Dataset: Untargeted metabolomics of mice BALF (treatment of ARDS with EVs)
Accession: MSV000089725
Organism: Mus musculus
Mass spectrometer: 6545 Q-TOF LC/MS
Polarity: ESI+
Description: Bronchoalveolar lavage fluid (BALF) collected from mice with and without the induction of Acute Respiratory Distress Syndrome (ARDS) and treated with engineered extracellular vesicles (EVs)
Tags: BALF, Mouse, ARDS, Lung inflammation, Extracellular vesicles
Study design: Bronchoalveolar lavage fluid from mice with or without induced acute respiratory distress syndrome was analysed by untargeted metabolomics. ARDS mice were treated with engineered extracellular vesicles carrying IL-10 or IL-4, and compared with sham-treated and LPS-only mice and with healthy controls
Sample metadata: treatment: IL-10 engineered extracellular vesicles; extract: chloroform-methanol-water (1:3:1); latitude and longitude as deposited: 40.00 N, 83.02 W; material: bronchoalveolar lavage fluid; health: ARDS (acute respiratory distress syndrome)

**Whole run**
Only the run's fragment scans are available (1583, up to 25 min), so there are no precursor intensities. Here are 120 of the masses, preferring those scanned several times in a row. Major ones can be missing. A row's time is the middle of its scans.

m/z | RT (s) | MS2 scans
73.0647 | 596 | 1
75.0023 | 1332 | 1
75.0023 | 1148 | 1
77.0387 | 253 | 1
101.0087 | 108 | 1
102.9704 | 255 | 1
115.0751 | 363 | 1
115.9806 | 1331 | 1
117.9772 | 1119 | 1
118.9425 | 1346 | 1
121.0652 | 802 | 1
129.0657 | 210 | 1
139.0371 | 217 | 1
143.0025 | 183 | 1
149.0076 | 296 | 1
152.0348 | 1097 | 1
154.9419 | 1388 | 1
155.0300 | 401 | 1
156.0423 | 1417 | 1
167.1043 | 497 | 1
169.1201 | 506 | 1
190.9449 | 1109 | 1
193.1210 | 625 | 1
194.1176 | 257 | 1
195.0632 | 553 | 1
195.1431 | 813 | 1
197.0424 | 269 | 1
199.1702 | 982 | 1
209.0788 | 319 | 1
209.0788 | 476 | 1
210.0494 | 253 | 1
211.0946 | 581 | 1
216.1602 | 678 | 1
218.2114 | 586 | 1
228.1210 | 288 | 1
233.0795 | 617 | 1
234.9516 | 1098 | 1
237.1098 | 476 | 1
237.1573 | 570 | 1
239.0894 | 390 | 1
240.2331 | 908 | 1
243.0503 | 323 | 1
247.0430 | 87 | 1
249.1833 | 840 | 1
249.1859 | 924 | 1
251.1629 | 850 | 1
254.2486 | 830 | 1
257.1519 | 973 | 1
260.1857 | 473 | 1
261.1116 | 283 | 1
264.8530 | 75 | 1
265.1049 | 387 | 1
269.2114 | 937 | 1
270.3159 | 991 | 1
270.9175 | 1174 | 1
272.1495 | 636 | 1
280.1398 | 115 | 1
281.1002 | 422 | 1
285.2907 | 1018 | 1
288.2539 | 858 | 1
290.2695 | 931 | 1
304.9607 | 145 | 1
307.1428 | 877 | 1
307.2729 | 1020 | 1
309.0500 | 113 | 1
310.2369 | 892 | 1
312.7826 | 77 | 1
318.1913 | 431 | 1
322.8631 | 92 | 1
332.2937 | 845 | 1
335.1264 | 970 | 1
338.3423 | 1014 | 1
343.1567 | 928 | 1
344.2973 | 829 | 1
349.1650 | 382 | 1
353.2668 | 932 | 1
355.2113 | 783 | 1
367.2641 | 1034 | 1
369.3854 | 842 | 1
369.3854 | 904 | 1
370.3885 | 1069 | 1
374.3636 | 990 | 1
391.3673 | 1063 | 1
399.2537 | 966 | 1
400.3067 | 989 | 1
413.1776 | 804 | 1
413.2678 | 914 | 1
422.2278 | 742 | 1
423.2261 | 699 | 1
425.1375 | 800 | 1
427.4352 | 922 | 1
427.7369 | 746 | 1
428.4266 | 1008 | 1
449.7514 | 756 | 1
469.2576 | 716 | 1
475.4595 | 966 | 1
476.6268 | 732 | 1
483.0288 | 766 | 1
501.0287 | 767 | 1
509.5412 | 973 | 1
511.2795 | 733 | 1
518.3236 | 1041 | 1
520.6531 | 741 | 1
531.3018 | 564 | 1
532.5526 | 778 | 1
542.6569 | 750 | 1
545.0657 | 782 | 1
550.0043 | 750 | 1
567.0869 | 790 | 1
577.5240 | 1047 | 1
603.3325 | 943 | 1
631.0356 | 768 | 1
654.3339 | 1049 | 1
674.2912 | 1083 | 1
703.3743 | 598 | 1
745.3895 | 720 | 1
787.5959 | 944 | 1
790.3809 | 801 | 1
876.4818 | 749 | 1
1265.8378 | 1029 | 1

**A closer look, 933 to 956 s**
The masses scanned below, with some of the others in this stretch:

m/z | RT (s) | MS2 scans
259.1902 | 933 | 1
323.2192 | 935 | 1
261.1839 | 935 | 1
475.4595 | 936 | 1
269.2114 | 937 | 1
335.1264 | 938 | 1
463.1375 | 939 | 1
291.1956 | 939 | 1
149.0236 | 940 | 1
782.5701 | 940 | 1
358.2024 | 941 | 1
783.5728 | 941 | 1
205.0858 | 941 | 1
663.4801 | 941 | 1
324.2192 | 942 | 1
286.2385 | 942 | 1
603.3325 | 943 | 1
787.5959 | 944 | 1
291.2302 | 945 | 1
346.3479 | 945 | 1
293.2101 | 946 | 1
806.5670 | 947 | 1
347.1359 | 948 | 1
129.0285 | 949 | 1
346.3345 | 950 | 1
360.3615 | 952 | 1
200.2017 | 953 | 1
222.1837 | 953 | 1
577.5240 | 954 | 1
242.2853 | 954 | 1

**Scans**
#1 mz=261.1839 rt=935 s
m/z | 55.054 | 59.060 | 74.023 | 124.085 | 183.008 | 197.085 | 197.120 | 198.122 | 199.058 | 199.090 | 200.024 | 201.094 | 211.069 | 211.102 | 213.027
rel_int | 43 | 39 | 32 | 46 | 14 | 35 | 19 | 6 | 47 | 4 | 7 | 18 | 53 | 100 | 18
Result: No confident formula. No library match.

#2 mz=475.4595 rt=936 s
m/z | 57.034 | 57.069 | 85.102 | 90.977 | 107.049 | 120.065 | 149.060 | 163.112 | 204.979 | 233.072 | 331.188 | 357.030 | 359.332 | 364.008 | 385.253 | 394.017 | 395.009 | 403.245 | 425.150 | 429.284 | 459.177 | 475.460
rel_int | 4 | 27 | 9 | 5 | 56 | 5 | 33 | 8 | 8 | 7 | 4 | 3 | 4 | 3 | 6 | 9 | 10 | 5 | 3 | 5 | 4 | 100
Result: No confident formula. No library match.

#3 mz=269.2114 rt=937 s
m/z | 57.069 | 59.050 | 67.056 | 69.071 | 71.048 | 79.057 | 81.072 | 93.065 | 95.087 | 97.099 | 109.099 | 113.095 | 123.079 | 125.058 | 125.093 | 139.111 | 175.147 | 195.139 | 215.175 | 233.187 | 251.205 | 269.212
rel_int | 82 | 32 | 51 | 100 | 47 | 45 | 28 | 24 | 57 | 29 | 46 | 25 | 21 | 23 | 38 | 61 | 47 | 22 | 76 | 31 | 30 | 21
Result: Composition C16H29O3+; not identified further.

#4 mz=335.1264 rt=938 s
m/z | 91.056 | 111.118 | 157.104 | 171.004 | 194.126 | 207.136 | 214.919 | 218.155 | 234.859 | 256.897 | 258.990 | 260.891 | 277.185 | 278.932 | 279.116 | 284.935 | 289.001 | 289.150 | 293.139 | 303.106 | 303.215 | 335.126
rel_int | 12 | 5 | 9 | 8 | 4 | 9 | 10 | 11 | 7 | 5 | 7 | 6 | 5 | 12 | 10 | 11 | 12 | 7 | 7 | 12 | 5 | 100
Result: Best ion formula, uncertain: C19H20NaO4+.

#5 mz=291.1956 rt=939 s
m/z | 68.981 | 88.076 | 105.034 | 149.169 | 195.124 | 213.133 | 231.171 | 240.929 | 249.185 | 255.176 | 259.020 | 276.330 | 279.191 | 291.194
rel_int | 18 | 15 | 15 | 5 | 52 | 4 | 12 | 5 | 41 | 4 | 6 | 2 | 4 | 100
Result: Best ion formula, uncertain: C16H28NaO3+. Another ion of the same compound would help confirm this.

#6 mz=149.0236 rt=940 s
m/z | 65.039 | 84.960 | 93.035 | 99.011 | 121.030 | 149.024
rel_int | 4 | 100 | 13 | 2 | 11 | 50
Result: Best ion formula, uncertain: C8H5O3+. Possibly formed in the source. Some main peaks are unassigned, so the spectrum may be mixed.

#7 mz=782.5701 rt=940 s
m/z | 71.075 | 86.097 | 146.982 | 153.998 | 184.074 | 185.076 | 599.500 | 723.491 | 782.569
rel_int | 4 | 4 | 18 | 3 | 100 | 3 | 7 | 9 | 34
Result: Best ion formula, uncertain: C42H82NNaO8P+.
Peak formulas, by exact mass: 86.097 C5H12N+; 146.982 C2H5NaO4P+; 723.491 C39H73NaO8P+ (C3H9N lost); 782.569 C42H82NNaO8P+ (precursor)

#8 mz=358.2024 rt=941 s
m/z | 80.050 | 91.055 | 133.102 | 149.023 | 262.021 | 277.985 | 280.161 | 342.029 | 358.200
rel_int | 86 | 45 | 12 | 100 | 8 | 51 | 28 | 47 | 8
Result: Best ion formula, uncertain: C21H28NO4+.
Peak formulas, by exact mass: 80.050 C5H6N+; 91.055 C7H7+; 133.102 C10H13+; 149.023 C8H5O3+; 358.200 C21H28NO4+ (precursor)

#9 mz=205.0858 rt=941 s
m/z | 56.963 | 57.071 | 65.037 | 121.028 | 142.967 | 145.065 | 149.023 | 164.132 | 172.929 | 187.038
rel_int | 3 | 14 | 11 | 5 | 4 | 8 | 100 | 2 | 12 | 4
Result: Likely Monobutyl phthalate, CCCCOC(=O)c1ccccc1C(=O)O (C12H14O4, [M+H-H2O]+).
Ranked candidates for C12H14O4 [M+H-H2O]+: Monobutyl phthalate, CCCCOC(=O)c1ccccc1C(=O)O, p=0.80; none of these, p=0.20
Peak formulas, by exact mass: 57.071 C4H9+; 121.028 C7H5O2+ (C5H8O lost); 145.065 C10H9O+ (C2H4O2 lost); 149.023 C8H5O3+ (C4H8 lost)

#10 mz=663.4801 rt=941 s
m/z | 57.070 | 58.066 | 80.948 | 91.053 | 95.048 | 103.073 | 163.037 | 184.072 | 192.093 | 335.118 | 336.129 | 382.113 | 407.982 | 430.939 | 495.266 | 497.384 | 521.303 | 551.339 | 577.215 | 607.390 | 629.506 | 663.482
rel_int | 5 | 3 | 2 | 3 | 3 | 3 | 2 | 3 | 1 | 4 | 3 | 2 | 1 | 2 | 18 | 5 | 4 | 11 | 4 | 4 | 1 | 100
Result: No confident formula. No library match.

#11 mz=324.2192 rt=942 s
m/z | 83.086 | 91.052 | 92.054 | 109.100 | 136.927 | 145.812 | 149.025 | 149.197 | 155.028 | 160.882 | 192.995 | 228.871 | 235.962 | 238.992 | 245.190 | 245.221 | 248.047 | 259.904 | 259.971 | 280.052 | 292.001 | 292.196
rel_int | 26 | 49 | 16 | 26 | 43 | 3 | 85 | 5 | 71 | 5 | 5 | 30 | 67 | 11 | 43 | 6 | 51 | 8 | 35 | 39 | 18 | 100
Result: Best ion formula, uncertain: C18H30NO4+. A better scan would help confirm this. Some main peaks are unassigned, so the spectrum may be mixed.

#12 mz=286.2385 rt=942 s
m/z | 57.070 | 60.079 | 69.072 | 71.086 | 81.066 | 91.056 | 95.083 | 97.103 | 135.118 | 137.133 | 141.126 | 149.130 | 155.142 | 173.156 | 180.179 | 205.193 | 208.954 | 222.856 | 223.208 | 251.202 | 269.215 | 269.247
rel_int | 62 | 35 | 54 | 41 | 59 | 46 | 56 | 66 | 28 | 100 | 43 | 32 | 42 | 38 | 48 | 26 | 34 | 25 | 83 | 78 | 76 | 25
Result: Composition C16H32NO3+; not identified further. Some main peaks are unassigned, so the spectrum may be mixed.

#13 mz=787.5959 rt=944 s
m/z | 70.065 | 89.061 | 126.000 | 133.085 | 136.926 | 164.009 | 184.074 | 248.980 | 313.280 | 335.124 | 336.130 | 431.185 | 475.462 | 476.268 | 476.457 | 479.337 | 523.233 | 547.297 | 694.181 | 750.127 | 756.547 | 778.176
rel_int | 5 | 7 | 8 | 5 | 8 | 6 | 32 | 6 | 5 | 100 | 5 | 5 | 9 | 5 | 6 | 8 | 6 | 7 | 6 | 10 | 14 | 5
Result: No confident formula. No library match.

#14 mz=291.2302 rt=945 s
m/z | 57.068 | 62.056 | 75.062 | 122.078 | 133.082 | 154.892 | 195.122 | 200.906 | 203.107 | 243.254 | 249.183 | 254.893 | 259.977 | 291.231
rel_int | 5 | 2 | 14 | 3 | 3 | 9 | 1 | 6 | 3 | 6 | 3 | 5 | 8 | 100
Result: Composition C17H32NaO2+; not identified further. Another ion of the same compound would help confirm this.

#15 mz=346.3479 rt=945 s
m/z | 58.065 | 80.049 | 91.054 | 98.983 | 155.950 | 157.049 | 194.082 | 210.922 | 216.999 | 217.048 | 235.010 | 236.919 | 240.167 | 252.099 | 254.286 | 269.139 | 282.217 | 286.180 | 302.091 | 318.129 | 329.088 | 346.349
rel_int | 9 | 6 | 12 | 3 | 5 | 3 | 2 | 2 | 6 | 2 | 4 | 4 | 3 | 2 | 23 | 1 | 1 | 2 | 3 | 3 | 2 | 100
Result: C24H44N+; most likely C24H44N as [M]+. No structure assigned. Likely class: Benzene and substituted derivatives.
Ranked candidates for C24H44N [M]+: benzyl-dimethyl-pentadecylazanium, CCCCCCCCCCCCCCC[N+](C)(C)Cc1ccccc1, p=0.38; benzyl-methyl-dioctylazanium, CCCCCCCC[N+](C)(CCCCCCCC)Cc1ccccc1, p=0.23; benzyl-decyl-hexyl-methylazanium, CCCCCCCCCC[N+](C)(CCCCCC)Cc1ccccc1, p=0.03; none of these, p=0.36
Peak formulas, by exact mass: 58.065 C3H8N+; 80.049 C5H6N+; 91.054 C7H7+; 254.286 C17H36N+ (C7H8 lost); 346.349 C24H44N+ (precursor)

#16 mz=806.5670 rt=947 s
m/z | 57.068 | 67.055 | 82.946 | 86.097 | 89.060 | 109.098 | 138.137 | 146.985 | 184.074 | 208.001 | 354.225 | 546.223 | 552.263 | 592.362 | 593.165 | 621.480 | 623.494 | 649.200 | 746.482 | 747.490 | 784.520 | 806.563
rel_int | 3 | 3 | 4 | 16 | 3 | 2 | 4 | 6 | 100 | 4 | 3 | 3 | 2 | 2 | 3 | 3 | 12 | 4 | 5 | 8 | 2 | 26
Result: C46H81NO8P+; most likely C46H80NO8P as [M+H]+. No structure assigned. Likely class: Glycerophospholipids.
Peak formulas, by exact mass: 86.097 C5H12N+; 146.985 C4H4O4P+; 184.074 C5H15NO4P+; 806.563 C46H81NO8P+ (precursor)

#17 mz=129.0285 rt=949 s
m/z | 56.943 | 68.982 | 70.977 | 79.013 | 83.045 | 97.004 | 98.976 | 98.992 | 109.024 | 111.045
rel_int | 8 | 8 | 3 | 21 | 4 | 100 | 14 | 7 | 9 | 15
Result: Reads as inorganic or metal-containing ion. A better scan would help confirm this.

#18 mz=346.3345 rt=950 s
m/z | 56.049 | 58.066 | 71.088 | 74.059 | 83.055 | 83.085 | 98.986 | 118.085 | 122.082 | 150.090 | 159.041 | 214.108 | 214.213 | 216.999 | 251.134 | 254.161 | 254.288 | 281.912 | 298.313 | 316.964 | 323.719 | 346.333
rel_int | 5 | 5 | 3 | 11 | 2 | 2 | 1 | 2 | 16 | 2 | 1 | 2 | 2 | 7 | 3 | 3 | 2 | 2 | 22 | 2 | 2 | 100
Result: Best ion formula, uncertain: C20H44NO3+.
Peak formulas, by exact mass: 56.049 C3H6N+; 58.066 C3H8N+; 74.059 C3H8NO+; 83.085 C6H11+; 118.085 C5H12NO2+; 122.082 C4H12NO3+; 298.313 C19H40NO+ (CH4O2 lost); 346.333 C20H44NO3+ (precursor)

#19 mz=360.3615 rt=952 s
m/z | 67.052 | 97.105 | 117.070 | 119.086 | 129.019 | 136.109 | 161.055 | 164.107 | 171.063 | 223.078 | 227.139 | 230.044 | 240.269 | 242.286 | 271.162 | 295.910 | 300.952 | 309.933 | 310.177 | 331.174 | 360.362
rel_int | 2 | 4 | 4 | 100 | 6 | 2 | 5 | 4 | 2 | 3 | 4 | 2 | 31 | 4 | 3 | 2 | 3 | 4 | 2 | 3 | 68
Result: Best ion formula, uncertain: C25H46N+. A better scan would help confirm this.
Ranked candidates for C25H46N [M]+: (4-ethylphenyl)methyl-dimethyl-tetradecylazanium, CCCCCCCCCCCCCC[N+](C)(C)Cc1ccc(CC)cc1, p=0.38; none of these, p=0.62
Peak formulas, by exact mass: 117.070 C9H9+; 119.086 C9H11+; 240.269 C16H34N+; 360.362 C25H46N+ (precursor)

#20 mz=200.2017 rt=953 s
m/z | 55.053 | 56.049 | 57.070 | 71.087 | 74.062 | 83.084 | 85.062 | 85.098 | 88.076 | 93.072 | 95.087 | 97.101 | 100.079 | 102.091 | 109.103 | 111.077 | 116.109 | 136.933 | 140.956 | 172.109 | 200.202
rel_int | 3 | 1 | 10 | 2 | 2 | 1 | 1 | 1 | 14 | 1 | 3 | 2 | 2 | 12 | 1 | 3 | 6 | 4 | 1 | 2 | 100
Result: [M+H]+ of C12H25NO; probably Dodecanamide, CCCCCCCCCCCC(N)=O or a near isomer. Likely class: Fatty Acyls.
Peak formulas, by exact mass: 55.053 C4H7+; 56.049 C3H6N+; 57.070 C4H9+; 71.087 C5H11+; 88.076 C4H10NO+; 95.087 C7H11+; 97.101 C7H13+; 102.091 C5H12NO+ (C7H14 lost); 109.103 C8H13+; 200.202 C12H26NO+ (precursor)

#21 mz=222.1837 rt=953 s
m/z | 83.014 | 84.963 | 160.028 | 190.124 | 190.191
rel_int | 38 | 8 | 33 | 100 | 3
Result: Comes out with scan 20, and the two masses fit one molecule, C12H25NO, as [M+H]+ there and [M+Na]+ here. So this ion is probably C12H25NNaO+.

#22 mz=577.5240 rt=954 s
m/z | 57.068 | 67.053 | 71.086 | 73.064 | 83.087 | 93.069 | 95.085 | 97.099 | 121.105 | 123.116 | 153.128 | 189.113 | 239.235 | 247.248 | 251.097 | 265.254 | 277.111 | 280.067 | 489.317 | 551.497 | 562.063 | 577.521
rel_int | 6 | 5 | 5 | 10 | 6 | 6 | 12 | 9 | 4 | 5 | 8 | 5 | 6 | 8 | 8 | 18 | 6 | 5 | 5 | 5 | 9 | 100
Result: Best ion formula, uncertain: C37H69O4+.

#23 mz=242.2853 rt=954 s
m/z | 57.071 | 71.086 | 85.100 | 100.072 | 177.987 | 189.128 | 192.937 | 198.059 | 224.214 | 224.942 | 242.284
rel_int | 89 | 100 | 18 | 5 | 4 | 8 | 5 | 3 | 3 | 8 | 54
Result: Composition C16H36N+; not identified further. Likely class: Organonitrogen compounds.
Peak formulas, by exact mass: 57.071 C4H9+; 71.086 C5H11+; 85.100 C6H13+; 242.284 C16H36N+ (precursor)

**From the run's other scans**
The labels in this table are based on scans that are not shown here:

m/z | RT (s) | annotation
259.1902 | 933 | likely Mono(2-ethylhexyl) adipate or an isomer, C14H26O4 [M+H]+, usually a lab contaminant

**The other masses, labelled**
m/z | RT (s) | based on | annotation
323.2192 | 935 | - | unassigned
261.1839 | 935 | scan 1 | unassigned
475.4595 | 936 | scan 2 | unassigned
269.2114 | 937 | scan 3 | probably C16H29O3+
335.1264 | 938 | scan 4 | tentatively C19H20NaO4+
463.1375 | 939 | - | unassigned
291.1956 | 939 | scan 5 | tentatively C16H28NaO3+
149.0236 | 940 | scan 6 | tentatively C8H5O3+ (the spectrum may be mixed)
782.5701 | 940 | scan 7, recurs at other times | tentatively C42H82NNaO8P+ (perhaps background, or a peak's tail)
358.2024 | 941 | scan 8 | tentatively C21H28NO4+
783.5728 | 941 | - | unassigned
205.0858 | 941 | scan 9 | likely Monobutyl phthalate, C12H14O4 [M+H-H2O]+, usually a lab contaminant
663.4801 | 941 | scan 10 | unassigned
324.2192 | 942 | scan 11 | tentatively C18H30NO4+ (the spectrum may be mixed)
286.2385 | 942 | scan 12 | probably C16H32NO3+ (the spectrum may be mixed)
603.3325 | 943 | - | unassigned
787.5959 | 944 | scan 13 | unassigned
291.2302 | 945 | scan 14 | probably C17H32NaO2+
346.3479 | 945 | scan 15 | probably C24H44N [M]+
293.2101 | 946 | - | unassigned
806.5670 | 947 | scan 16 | probably C46H80NO8P [M+H]+
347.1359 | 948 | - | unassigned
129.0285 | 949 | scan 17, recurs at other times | probably an inorganic or metal-containing ion (perhaps background, or a peak's tail)
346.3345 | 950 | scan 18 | tentatively C20H44NO3+
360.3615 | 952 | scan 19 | tentatively C25H46N+
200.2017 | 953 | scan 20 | likely Dodecanamide or an isomer, C12H25NO [M+H]+, usually a lab contaminant
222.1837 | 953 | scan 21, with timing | probably [M+Na]+ of the molecule that gives 200.2017 (likely Dodecanamide or an isomer), usually a lab contaminant
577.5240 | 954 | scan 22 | tentatively C37H69O4+
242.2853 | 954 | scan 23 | C16H36N+

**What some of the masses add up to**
- At 953 s, 2 masses probably come from one molecule, likely Dodecanamide or an isomer (C12H25NO), usually a lab contaminant: 200.2017 [M+H]+ and 222.1837 [M+Na]+.